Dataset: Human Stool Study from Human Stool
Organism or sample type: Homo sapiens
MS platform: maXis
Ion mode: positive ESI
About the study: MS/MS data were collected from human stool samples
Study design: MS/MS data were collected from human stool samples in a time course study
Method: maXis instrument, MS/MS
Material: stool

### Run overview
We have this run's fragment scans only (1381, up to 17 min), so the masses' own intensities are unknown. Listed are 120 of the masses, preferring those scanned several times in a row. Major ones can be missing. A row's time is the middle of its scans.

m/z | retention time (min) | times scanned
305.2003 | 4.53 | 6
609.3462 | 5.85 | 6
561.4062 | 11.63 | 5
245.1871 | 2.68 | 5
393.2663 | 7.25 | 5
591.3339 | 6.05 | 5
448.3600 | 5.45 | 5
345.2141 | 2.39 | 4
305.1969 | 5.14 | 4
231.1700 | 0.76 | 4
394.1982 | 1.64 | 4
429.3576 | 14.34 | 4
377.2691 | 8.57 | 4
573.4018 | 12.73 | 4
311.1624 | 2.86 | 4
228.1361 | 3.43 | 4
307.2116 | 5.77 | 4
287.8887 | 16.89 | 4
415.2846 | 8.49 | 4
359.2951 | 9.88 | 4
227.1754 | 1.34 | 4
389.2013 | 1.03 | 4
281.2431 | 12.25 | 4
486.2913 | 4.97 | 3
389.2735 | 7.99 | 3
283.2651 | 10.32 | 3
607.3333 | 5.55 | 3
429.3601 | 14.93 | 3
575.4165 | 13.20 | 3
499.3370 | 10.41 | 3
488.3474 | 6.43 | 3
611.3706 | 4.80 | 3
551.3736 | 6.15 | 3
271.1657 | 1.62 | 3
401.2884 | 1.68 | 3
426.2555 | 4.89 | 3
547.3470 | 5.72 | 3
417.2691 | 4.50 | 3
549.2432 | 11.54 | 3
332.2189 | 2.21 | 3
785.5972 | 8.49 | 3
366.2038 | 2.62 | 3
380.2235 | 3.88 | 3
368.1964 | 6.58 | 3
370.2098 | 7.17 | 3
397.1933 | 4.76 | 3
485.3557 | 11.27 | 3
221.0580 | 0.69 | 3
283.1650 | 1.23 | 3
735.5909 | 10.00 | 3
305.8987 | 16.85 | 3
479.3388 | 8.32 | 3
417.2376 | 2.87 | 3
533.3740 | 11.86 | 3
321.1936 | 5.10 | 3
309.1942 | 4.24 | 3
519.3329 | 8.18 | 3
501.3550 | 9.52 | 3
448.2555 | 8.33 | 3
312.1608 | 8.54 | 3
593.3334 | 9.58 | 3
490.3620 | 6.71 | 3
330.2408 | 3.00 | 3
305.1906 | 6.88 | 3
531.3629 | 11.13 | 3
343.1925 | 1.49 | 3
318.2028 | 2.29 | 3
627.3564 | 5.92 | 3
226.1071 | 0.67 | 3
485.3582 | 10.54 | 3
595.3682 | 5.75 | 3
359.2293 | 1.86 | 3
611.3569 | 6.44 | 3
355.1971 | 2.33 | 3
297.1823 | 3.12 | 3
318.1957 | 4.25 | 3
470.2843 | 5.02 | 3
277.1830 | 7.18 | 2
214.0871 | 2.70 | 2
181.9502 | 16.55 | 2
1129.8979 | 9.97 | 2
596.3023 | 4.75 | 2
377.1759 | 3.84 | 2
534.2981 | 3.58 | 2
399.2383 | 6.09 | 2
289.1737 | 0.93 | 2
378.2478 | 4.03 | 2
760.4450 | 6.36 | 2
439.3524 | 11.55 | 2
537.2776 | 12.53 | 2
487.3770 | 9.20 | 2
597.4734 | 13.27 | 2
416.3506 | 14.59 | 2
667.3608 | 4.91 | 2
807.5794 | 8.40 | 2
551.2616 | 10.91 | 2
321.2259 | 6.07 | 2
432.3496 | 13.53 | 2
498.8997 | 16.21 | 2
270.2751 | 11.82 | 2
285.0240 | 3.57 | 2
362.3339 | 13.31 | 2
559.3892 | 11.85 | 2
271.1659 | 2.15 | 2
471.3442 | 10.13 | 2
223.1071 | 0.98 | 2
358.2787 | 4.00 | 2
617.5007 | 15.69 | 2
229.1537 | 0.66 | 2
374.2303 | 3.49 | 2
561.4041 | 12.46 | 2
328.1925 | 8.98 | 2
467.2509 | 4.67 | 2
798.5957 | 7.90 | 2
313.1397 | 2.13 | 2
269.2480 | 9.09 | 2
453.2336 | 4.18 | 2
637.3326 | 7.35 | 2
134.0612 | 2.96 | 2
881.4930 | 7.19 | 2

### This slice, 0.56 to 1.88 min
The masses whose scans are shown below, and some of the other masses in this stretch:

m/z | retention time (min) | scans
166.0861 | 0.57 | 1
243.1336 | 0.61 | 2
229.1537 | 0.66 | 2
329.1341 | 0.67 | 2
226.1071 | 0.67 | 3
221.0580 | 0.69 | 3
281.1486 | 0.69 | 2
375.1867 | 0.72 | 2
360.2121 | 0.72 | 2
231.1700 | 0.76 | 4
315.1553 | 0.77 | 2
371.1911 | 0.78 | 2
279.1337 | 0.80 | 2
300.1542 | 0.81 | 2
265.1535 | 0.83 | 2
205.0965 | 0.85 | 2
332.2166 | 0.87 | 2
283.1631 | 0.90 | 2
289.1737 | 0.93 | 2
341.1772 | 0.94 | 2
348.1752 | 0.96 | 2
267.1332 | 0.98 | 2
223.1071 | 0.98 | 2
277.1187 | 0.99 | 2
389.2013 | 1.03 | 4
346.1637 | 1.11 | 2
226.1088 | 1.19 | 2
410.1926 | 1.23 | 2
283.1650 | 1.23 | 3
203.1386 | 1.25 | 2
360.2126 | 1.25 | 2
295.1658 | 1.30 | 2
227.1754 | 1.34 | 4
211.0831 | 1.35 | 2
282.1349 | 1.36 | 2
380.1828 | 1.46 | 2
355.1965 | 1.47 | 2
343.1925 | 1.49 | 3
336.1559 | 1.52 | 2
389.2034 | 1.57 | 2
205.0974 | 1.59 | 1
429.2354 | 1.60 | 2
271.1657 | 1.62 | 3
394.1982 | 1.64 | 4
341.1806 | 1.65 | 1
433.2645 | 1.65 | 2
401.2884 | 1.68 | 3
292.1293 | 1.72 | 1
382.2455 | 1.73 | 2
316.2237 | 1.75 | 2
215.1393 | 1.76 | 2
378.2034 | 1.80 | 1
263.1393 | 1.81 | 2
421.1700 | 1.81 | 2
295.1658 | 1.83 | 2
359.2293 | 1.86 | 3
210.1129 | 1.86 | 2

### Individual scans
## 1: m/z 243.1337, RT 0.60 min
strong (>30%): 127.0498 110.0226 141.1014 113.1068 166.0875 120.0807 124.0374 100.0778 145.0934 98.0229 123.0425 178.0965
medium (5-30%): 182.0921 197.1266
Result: Ion formula probably C11H19N2O4+.
Peak assignments: m/z 98.0229 C4H4NO2+; m/z 100.0778 C5H10NO+; m/z 110.0226 C5H4NO2+; m/z 113.1068 C6H13N2+; m/z 120.0807 C8H10N+; m/z 123.0425 C7H7O2+; m/z 127.0498 C5H7N2O2+; m/z 141.1014 C7H13N2O+; m/z 166.0875 C9H12NO2+; m/z 197.1266 C10H17N2O2+

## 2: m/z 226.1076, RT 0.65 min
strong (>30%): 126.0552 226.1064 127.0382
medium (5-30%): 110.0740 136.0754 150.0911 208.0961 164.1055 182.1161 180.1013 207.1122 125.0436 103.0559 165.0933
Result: Ion formula probably C11H16NO4+.
Peak assignments: m/z 103.0559 C8H7+; m/z 126.0552 C6H8NO2+; m/z 127.0382 C6H7O3+; m/z 136.0754 C8H10NO+; m/z 150.0911 C9H12NO+; m/z 165.0933 C10H13O2+; m/z 180.1013 C10H14NO2+; m/z 182.1161 C10H16NO2+; m/z 208.0961 C11H14NO3+; m/z 226.1064 C11H16NO4+ (precursor)

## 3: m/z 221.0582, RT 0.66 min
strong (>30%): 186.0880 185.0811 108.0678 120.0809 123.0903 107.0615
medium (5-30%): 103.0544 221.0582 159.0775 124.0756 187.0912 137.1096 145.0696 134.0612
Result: Ion formula probably C10H10ClN4+. A better scan would help confirm this.

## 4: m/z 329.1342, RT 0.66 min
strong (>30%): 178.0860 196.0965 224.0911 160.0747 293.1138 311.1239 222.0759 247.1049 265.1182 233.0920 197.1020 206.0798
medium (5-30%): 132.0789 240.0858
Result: Likely formula C14H20N2O7 ([M+H]+, ion C14H21N2O7+).
Peak assignments: m/z 160.0747 C10H10NO+; m/z 178.0860 C10H12NO2+; m/z 196.0965 C10H14NO3+; m/z 206.0798 C11H12NO3+; m/z 222.0759 C11H12NO4+; m/z 224.0911 C11H14NO4+; m/z 233.0920 C12H13N2O3+; m/z 240.0858 C11H14NO5+; m/z 265.1182 C13H17N2O4+; m/z 293.1138 C14H17N2O5+; m/z 311.1239 C14H19N2O6+

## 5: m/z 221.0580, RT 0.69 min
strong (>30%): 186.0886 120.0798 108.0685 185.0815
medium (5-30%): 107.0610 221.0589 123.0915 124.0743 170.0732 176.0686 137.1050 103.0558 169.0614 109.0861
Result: Ion formula probably C10H10ClN4+.
Peak assignments: m/z 103.0558 C8H7+; m/z 107.0610 C6H7N2+; m/z 120.0798 C8H10N+; m/z 170.0732 C10H8N3+; m/z 185.0815 C10H9N4+; m/z 221.0589 C10H10ClN4+ (precursor)
Structure candidates for C10H9ClN4 [M+H]+, most likely first: 4-N-(6-chloropyridazin-3-yl)benzene-1,4-diamine, Nc1ccc(Nc2ccc(Cl)nn2)cc1 (0.11); Nc1ccc(Nc2nccc(Cl)n2)cc1 (in silico) (0.05); something else (0.84)

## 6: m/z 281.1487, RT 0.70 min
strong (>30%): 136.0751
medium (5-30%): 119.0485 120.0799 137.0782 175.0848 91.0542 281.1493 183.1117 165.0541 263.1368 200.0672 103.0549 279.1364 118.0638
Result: Likely formula C14H20N2O4 ([M+H]+, ion C14H21N2O4+). Class: Carboxylic acids and derivatives.
Peak assignments: m/z 91.0542 C7H7+; m/z 103.0549 C8H7+; m/z 118.0638 C8H8N+; m/z 119.0485 C8H7O+; m/z 120.0799 C8H10N+; m/z 136.0751 C8H10NO+; m/z 165.0541 C9H9O3+; m/z 183.1117 C9H15N2O2+; m/z 263.1368 C14H19N2O3+; m/z 281.1493 C14H21N2O4+ (precursor)
Structure candidates for C14H20N2O4 [M+H]+, most likely first: Tyrosyl-Valine, CC(C)C(NC(=O)C(N)Cc1ccc(O)cc1)C(=O)O (0.06); CCCC(NC(=O)C(N)Cc1ccc(O)cc1)C(=O)O (in silico) (0.04); CC(N)C(C)C(=O)NC(Cc1ccc(O)cc1)C(=O)O (0.03); something else (0.87)

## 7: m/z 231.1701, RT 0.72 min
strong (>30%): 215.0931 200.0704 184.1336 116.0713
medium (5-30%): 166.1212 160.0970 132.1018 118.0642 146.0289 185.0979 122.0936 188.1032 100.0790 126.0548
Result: Ion formula probably C11H23N2O3+. A better scan would help confirm this.

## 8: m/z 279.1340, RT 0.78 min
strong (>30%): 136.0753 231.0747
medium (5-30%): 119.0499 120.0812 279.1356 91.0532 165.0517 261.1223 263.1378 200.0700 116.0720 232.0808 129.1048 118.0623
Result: Likely formula C14H18N2O4 ([M+H]+, ion C14H19N2O4+). A better scan would help confirm this.
Peak assignments: m/z 91.0532 C7H7+; m/z 116.0720 C5H10NO2+; m/z 119.0499 C8H7O+; m/z 120.0812 C8H10N+; m/z 136.0753 C8H10NO+; m/z 200.0700 C12H10NO2+; m/z 231.0747 C12H11N2O3+; m/z 261.1223 C14H17N2O3+; m/z 279.1356 C14H19N2O4+ (precursor)

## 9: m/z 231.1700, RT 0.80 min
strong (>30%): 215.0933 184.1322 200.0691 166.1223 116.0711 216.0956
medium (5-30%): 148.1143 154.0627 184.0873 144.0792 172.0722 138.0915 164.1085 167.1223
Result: Ion formula probably C11H23N2O3+. A better scan would help confirm this. Much of the strong signal is not assigned to this ion.

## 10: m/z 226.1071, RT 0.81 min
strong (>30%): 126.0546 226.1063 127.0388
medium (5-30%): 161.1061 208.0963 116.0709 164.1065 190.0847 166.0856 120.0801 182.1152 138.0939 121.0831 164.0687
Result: Likely formula C11H15NO4 ([M+H]+, ion C11H16NO4+).
Peak assignments: m/z 116.0709 C5H10NO2+; m/z 120.0801 C8H10N+; m/z 126.0546 C6H8NO2+; m/z 127.0388 C6H7O3+; m/z 164.1065 C10H14NO+; m/z 166.0856 C9H12NO2+; m/z 190.0847 C11H12NO2+; m/z 208.0963 C11H14NO3+; m/z 226.1063 C11H16NO4+ (precursor)

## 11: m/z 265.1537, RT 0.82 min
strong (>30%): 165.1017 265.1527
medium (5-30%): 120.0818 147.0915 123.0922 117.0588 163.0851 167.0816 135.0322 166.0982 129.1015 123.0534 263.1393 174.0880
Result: Ion formula probably C14H21N2O3+. A better scan would help confirm this.
Peak assignments: m/z 120.0818 C8H10N+; m/z 123.0922 C7H11N2+; m/z 129.1015 C6H13N2O+; m/z 147.0915 C9H11N2+; m/z 163.0851 C9H11N2O+; m/z 165.1017 C9H13N2O+; m/z 167.0816 C8H11N2O2+; m/z 265.1527 C14H21N2O3+ (precursor)

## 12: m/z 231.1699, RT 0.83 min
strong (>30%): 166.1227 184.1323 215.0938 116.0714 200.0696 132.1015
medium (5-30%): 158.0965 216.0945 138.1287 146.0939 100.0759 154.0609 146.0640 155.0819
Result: Ion formula probably C11H23N2O3+. A better scan would help confirm this.

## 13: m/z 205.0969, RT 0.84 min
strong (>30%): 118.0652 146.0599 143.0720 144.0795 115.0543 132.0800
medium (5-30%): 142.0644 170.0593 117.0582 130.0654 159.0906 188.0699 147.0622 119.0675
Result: [M+H]+ of C11H12N2O2, probably Tryptophan, NC(Cc1c[nH]c2ccccc12)C(=O)O. Class: Indoles and derivatives.
Peak assignments: m/z 115.0543 C9H7+; m/z 118.0652 C8H8N+ (piece *c1c[nH]c2ccccc12); m/z 130.0654 C9H8N+ indolylmethyl (quinolinium); m/z 132.0800 C9H10N+ (piece *Cc1c[nH]c2ccccc12); m/z 142.0644 C10H8N+; m/z 144.0795 C10H10N+; m/z 146.0599 C9H8NO+; m/z 159.0906 C10H11N2+ tryptophan immonium; m/z 170.0593 C11H8NO+; m/z 188.0699 C11H10NO2+
Structure candidates for C11H12N2O2 [M+H]+, most likely first: Tryptophan, NC(Cc1c[nH]c2ccccc12)C(=O)O (0.72); something else (0.28)

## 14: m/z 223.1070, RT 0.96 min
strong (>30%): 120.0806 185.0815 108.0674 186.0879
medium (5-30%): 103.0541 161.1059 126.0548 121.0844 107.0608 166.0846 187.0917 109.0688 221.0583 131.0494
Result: [M+H]+ of C11H14N2O3; probably Glycyl-phenylalanine, NCC(=O)NC(Cc1ccccc1)C(=O)O or a near isomer. Class: Carboxylic acids and derivatives.
Peak assignments: m/z 103.0541 C8H7+; m/z 107.0608 C6H7N2+; m/z 108.0674 C3H10NO3+; m/z 120.0806 C8H10N+; m/z 126.0548 C6H8NO2+; m/z 131.0494 C9H7O+

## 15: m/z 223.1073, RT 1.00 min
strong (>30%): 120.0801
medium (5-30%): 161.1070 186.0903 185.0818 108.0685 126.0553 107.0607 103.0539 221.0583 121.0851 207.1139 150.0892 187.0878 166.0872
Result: [M+H]+ of C11H14N2O3; a weak lead is Glycyl-phenylalanine, NCC(=O)NC(Cc1ccccc1)C(=O)O or something close to it. Class: Carboxylic acids and derivatives. A better scan would help confirm this.
Peak assignments: m/z 103.0539 C8H7+; m/z 107.0607 C6H7N2+; m/z 120.0801 C8H10N+; m/z 126.0553 C6H8NO2+; m/z 161.1070 C10H13N2+; m/z 166.0872 C9H12NO2+; m/z 187.0878 C11H11N2O+

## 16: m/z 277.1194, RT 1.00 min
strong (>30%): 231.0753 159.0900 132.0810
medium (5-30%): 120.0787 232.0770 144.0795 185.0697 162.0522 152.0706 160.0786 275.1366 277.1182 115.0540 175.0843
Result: [M+H]+ of C14H16N2O4; best candidate, uncertain: Oxagrelate, CCOC(=O)c1c(C)cc2c(CO)n[nH]c(=O)c2c1C.
Peak assignments: m/z 115.0540 C9H7+; m/z 132.0810 C9H10N+; m/z 144.0795 C10H10N+; m/z 152.0706 C8H10NO2+; m/z 185.0697 C11H9N2O+; m/z 231.0753 C12H11N2O3+; m/z 277.1182 C14H17N2O4+ (precursor)
Structure candidates for C14H16N2O4 [M+H]+, most likely first: Oxagrelate, CCOC(=O)c1c(C)cc2c(CO)n[nH]c(=O)c2c1C (0.56); something else (0.44)

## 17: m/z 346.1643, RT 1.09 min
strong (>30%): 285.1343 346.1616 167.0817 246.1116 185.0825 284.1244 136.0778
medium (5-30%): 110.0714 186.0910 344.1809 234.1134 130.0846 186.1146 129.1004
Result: Ion formula probably C19H24NO5+. A better scan would help confirm this.
Peak assignments: m/z 136.0778 C8H10NO+; m/z 185.0825 C9H13O4+; m/z 186.0910 C12H12NO+; m/z 186.1146 C9H16NO3+; m/z 234.1134 C13H16NO3+; m/z 246.1116 C14H16NO3+

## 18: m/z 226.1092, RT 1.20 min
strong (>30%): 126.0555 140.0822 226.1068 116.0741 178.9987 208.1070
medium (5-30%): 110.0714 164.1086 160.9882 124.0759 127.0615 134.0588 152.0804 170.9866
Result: Ion formula probably C11H16NO4+. A better scan would help confirm this.

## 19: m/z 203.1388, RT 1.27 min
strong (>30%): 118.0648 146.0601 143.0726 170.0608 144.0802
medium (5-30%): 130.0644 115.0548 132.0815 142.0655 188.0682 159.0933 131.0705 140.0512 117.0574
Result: [M+H]+ of C9H18N2O3; a weak lead is Ala-Leu, CC(C)CC(NC(=O)C(C)N)C(=O)O or something close to it. Class: Carboxylic acids and derivatives.
Peak assignments: m/z 118.0648 C8H8N+; m/z 132.0815 C9H10N+; m/z 143.0726 C7H11O3+
Structure candidates for C9H18N2O3 [M+H]+, most likely first: Ala-Leu, CC(C)CC(NC(=O)C(C)N)C(=O)O (0.26); Ala-Ile, CCC(C)C(NC(=O)C(C)N)C(=O)O (0.10); H-Beta-Ala-Leu-OH, CC(C)CC(NC(=O)CCN)C(=O)O (0.04); something else (0.60)

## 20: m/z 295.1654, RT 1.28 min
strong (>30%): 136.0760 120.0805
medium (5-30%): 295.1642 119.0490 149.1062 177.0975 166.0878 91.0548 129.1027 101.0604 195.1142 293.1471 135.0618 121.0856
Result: Ion formula probably C15H23N2O4+. Class: Carboxylic acids and derivatives.
Peak assignments: m/z 91.0548 C7H7+; m/z 101.0604 C5H9O2+; m/z 119.0490 C8H7O+; m/z 120.0805 C8H10N+; m/z 129.1027 C6H13N2O+; m/z 136.0760 C8H10NO+; m/z 149.1062 C9H13N2+; m/z 166.0878 C9H12NO2+; m/z 195.1142 C10H15N2O2+; m/z 295.1642 C15H23N2O4+ (precursor)

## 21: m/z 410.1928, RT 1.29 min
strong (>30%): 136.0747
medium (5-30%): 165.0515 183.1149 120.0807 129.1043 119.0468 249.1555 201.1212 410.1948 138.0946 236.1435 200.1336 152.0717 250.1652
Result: Ion formula probably C19H28N3O7+.
Peak assignments: m/z 119.0468 C3H7N2O3+; m/z 120.0807 C8H10N+; m/z 129.1043 C6H13N2O+; m/z 136.0747 C8H10NO+; m/z 152.0717 C8H10NO2+; m/z 165.0515 C4H9N2O5+; m/z 183.1149 C9H15N2O2+; m/z 236.1435 C17H18N+; m/z 250.1652 C11H24NO5+; m/z 410.1948 C19H28N3O7+ (precursor)
Structure candidates for C19H27N3O7 [M+H]+, most likely first: Tyr-Asp-Leu, CC(C)CC(NC(=O)C(CC(=O)O)NC(=O)C(N)Cc1ccc(O)cc1)C(=O)O (0.19); Tyr-Leu-Asp, CC(C)CC(NC(=O)C(N)Cc1ccc(O)cc1)C(=O)NC(CC(=O)O)C(=O)O (0.07); Asp-Leu-Tyr, CC(C)CC(NC(=O)C(N)CC(=O)O)C(=O)NC(Cc1ccc(O)cc1)C(=O)O (0.07); Tyr-Asp-Ile, CCC(C)C(NC(=O)C(CC(=O)O)NC(=O)C(N)Cc1ccc(O)cc1)C(=O)O (0.04); Leu-Asp-Tyr, CC(C)CC(N)C(=O)NC(CC(=O)O)C(=O)NC(Cc1ccc(O)cc1)C(=O)O (0.03); something else (0.60)

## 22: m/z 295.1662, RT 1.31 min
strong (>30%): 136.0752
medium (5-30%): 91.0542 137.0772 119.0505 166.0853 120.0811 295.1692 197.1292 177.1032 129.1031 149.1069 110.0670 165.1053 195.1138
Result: Likely formula C15H22N2O4 ([M+H]+, ion C15H23N2O4+). Class: Carboxylic acids and derivatives.
Peak assignments: m/z 91.0542 C7H7+; m/z 119.0505 C8H7O+; m/z 120.0811 C8H10N+; m/z 129.1031 C6H13N2O+; m/z 136.0752 C8H10NO+; m/z 149.1069 C9H13N2+; m/z 166.0853 C9H12NO2+; m/z 177.1032 C10H13N2O+; m/z 195.1138 C10H15N2O2+; m/z 197.1292 C10H17N2O2+; m/z 295.1692 C15H23N2O4+ (precursor)

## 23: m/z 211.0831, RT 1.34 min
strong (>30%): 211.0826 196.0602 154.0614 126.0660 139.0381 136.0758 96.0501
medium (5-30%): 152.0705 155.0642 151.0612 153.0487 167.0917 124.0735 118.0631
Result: [M+H]+ of C8H10N4O3; best candidate, uncertain: 1,3,7-trimethyluric acid, Cn1c(=O)c2c(nc(O)n2C)n(C)c1=O.

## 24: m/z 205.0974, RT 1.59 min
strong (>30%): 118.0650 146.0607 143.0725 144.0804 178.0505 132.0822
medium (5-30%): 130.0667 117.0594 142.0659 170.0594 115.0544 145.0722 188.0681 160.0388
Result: [M+H]+ of C11H12N2O2; best candidate, uncertain: Tryptophan, NC(Cc1c[nH]c2ccccc12)C(=O)O. Class: Indoles and derivatives.
Peak assignments: m/z 115.0544 C9H7+; m/z 118.0650 C8H8N+; m/z 130.0667 C9H8N+; m/z 132.0822 C9H10N+; m/z 142.0659 C10H8N+; m/z 144.0804 C10H10N+; m/z 146.0607 C9H8NO+; m/z 160.0388 C9H6NO2+; m/z 170.0594 C11H8NO+
Structure candidates for C11H12N2O2 [M+H]+, most likely first: Tryptophan, NC(Cc1c[nH]c2ccccc12)C(=O)O (0.69); something else (0.31)

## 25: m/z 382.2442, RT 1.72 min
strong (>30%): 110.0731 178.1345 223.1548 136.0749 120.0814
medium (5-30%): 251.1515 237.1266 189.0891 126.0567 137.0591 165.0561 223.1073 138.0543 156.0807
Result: Ion formula probably C18H32N5O4+.
Peak assignments: m/z 120.0814 C8H10N+; m/z 126.0567 C6H8NO2+; m/z 137.0591 C8H9O2+; m/z 138.0543 C7H8NO2+; m/z 156.0807 C11H10N+; m/z 165.0561 C9H9O3+; m/z 178.1345 C10H16N3+; m/z 189.0891 C7H13N2O4+; m/z 223.1073 C11H15N2O3+; m/z 223.1548 C11H19N4O+; m/z 251.1515 C12H19N4O2+
Structure candidates for C18H31N5O4 [M+H]+, most likely first: CC(C)CC(NC(=O)C(CC(C)C)NC(=O)C(N)Cc1cnc[nH]1)C(=O)O (0.14); CC(C)CC(N)C(=O)NC(Cc1cnc[nH]1)C(=O)NC(CC(C)C)C(=O)O (0.10); CCC(C)C(NC(=O)C(N)Cc1cnc[nH]1)C(=O)NC(CC(C)C)C(=O)O (0.06); CC(C)CC(N)C(=O)NC(CC(C)C)C(=O)NC(Cc1cnc[nH]1)C(=O)O (0.05); CCC(C)C(NC(=O)C(Cc1cnc[nH]1)NC(=O)C(N)CC(C)C)C(=O)O (0.04); something else (0.61)

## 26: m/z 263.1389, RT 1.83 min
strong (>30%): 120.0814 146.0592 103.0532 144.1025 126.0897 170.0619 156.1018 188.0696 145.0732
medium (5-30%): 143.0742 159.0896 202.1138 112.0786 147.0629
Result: Ion formula probably C14H19N2O3+.
Peak assignments: m/z 103.0532 C8H7+; m/z 120.0814 C8H10N+; m/z 144.1025 C7H14NO2+; m/z 146.0592 C9H8NO+; m/z 156.1018 C8H14NO2+; m/z 170.0619 C11H8NO+; m/z 188.0696 C11H10NO2+

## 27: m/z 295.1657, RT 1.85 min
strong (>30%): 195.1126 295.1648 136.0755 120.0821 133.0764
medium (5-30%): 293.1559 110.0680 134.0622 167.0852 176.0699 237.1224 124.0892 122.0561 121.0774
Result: Ion formula probably C15H23N2O4+. A better scan would help confirm this.
Peak assignments: m/z 120.0821 C8H10N+; m/z 121.0774 C7H9N2+; m/z 133.0764 C8H9N2+; m/z 134.0622 C8H8NO+; m/z 136.0755 C8H10NO+; m/z 167.0852 C13H11+; m/z 176.0699 C10H10NO2+; m/z 195.1126 C10H15N2O2+; m/z 237.1224 C12H17N2O3+; m/z 295.1648 C15H23N2O4+ (precursor)
Structure candidates for C15H22N2O4 [M+H]+, most likely first: 2-(6-aminohexanoylamino)-3-(4-hydroxyphenyl)propanoic acid, NCCCCCC(=O)NC(Cc1ccc(O)cc1)C(=O)O (0.16); H-Tyr-Ile-OH, CCC(C)C(NC(=O)C(N)Cc1ccc(O)cc1)C(=O)O (0.04); H-Tyr-Leu-OH, CC(C)CC(NC(=O)C(N)Cc1ccc(O)cc1)C(=O)O (0.03); something else (0.77)

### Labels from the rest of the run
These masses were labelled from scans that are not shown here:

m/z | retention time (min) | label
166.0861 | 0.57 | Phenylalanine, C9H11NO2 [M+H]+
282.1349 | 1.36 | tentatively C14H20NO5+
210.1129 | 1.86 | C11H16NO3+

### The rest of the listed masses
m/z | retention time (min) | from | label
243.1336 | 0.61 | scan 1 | tentatively C11H19N2O4+
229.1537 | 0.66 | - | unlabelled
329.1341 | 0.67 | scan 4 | probably C14H20N2O7 [M+H]+
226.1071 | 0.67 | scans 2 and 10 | probably C11H15NO4 [M+H]+
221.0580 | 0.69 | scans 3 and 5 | tentatively C10H10ClN4+
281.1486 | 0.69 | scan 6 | probably C14H20N2O4 [M+H]+
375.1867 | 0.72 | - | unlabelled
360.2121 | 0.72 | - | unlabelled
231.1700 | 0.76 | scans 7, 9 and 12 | tentatively C11H23N2O3+
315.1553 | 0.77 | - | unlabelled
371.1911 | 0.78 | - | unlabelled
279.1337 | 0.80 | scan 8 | probably C14H18N2O4 [M+H]+
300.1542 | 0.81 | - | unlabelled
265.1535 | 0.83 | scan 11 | tentatively C14H21N2O3+
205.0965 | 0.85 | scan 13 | likely Tryptophan, C11H12N2O2 [M+H]+
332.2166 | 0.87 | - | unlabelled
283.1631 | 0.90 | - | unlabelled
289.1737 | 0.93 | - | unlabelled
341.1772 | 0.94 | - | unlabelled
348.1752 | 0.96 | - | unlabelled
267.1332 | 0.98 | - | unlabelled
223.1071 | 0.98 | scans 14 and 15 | likely Glycyl-phenylalanine or an isomer, C11H14N2O3 [M+H]+
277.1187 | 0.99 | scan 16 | tentatively Oxagrelate, C14H16N2O4 [M+H]+
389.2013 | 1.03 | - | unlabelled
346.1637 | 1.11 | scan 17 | tentatively C19H24NO5+
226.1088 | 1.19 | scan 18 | tentatively C11H16NO4+
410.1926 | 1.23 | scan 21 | tentatively C19H28N3O7+
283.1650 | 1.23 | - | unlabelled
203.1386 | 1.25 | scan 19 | tentatively Ala-Leu or an isomer, C9H18N2O3 [M+H]+
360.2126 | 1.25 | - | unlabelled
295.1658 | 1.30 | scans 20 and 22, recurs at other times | probably C15H22N2O4 [M+H]+ (perhaps background, or a peak's tail)
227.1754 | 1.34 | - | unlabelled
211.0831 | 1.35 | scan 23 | tentatively 1,3,7-trimethyluric acid, C8H10N4O3 [M+H]+
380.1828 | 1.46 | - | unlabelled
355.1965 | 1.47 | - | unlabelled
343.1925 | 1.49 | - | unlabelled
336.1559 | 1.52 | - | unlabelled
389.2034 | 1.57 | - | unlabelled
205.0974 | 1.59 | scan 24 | tentatively Tryptophan, C11H12N2O2 [M+H]+
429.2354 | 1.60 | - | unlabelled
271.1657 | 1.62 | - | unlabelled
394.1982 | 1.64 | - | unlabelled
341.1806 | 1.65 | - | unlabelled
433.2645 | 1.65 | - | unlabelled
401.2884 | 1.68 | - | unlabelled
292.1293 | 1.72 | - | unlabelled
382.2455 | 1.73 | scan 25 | tentatively C18H32N5O4+
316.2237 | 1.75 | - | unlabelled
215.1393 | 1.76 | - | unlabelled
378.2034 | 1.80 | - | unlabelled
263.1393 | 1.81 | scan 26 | tentatively C14H19N2O3+
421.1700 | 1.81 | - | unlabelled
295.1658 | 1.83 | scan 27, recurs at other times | tentatively C15H23N2O4+ (perhaps background, or a peak's tail)
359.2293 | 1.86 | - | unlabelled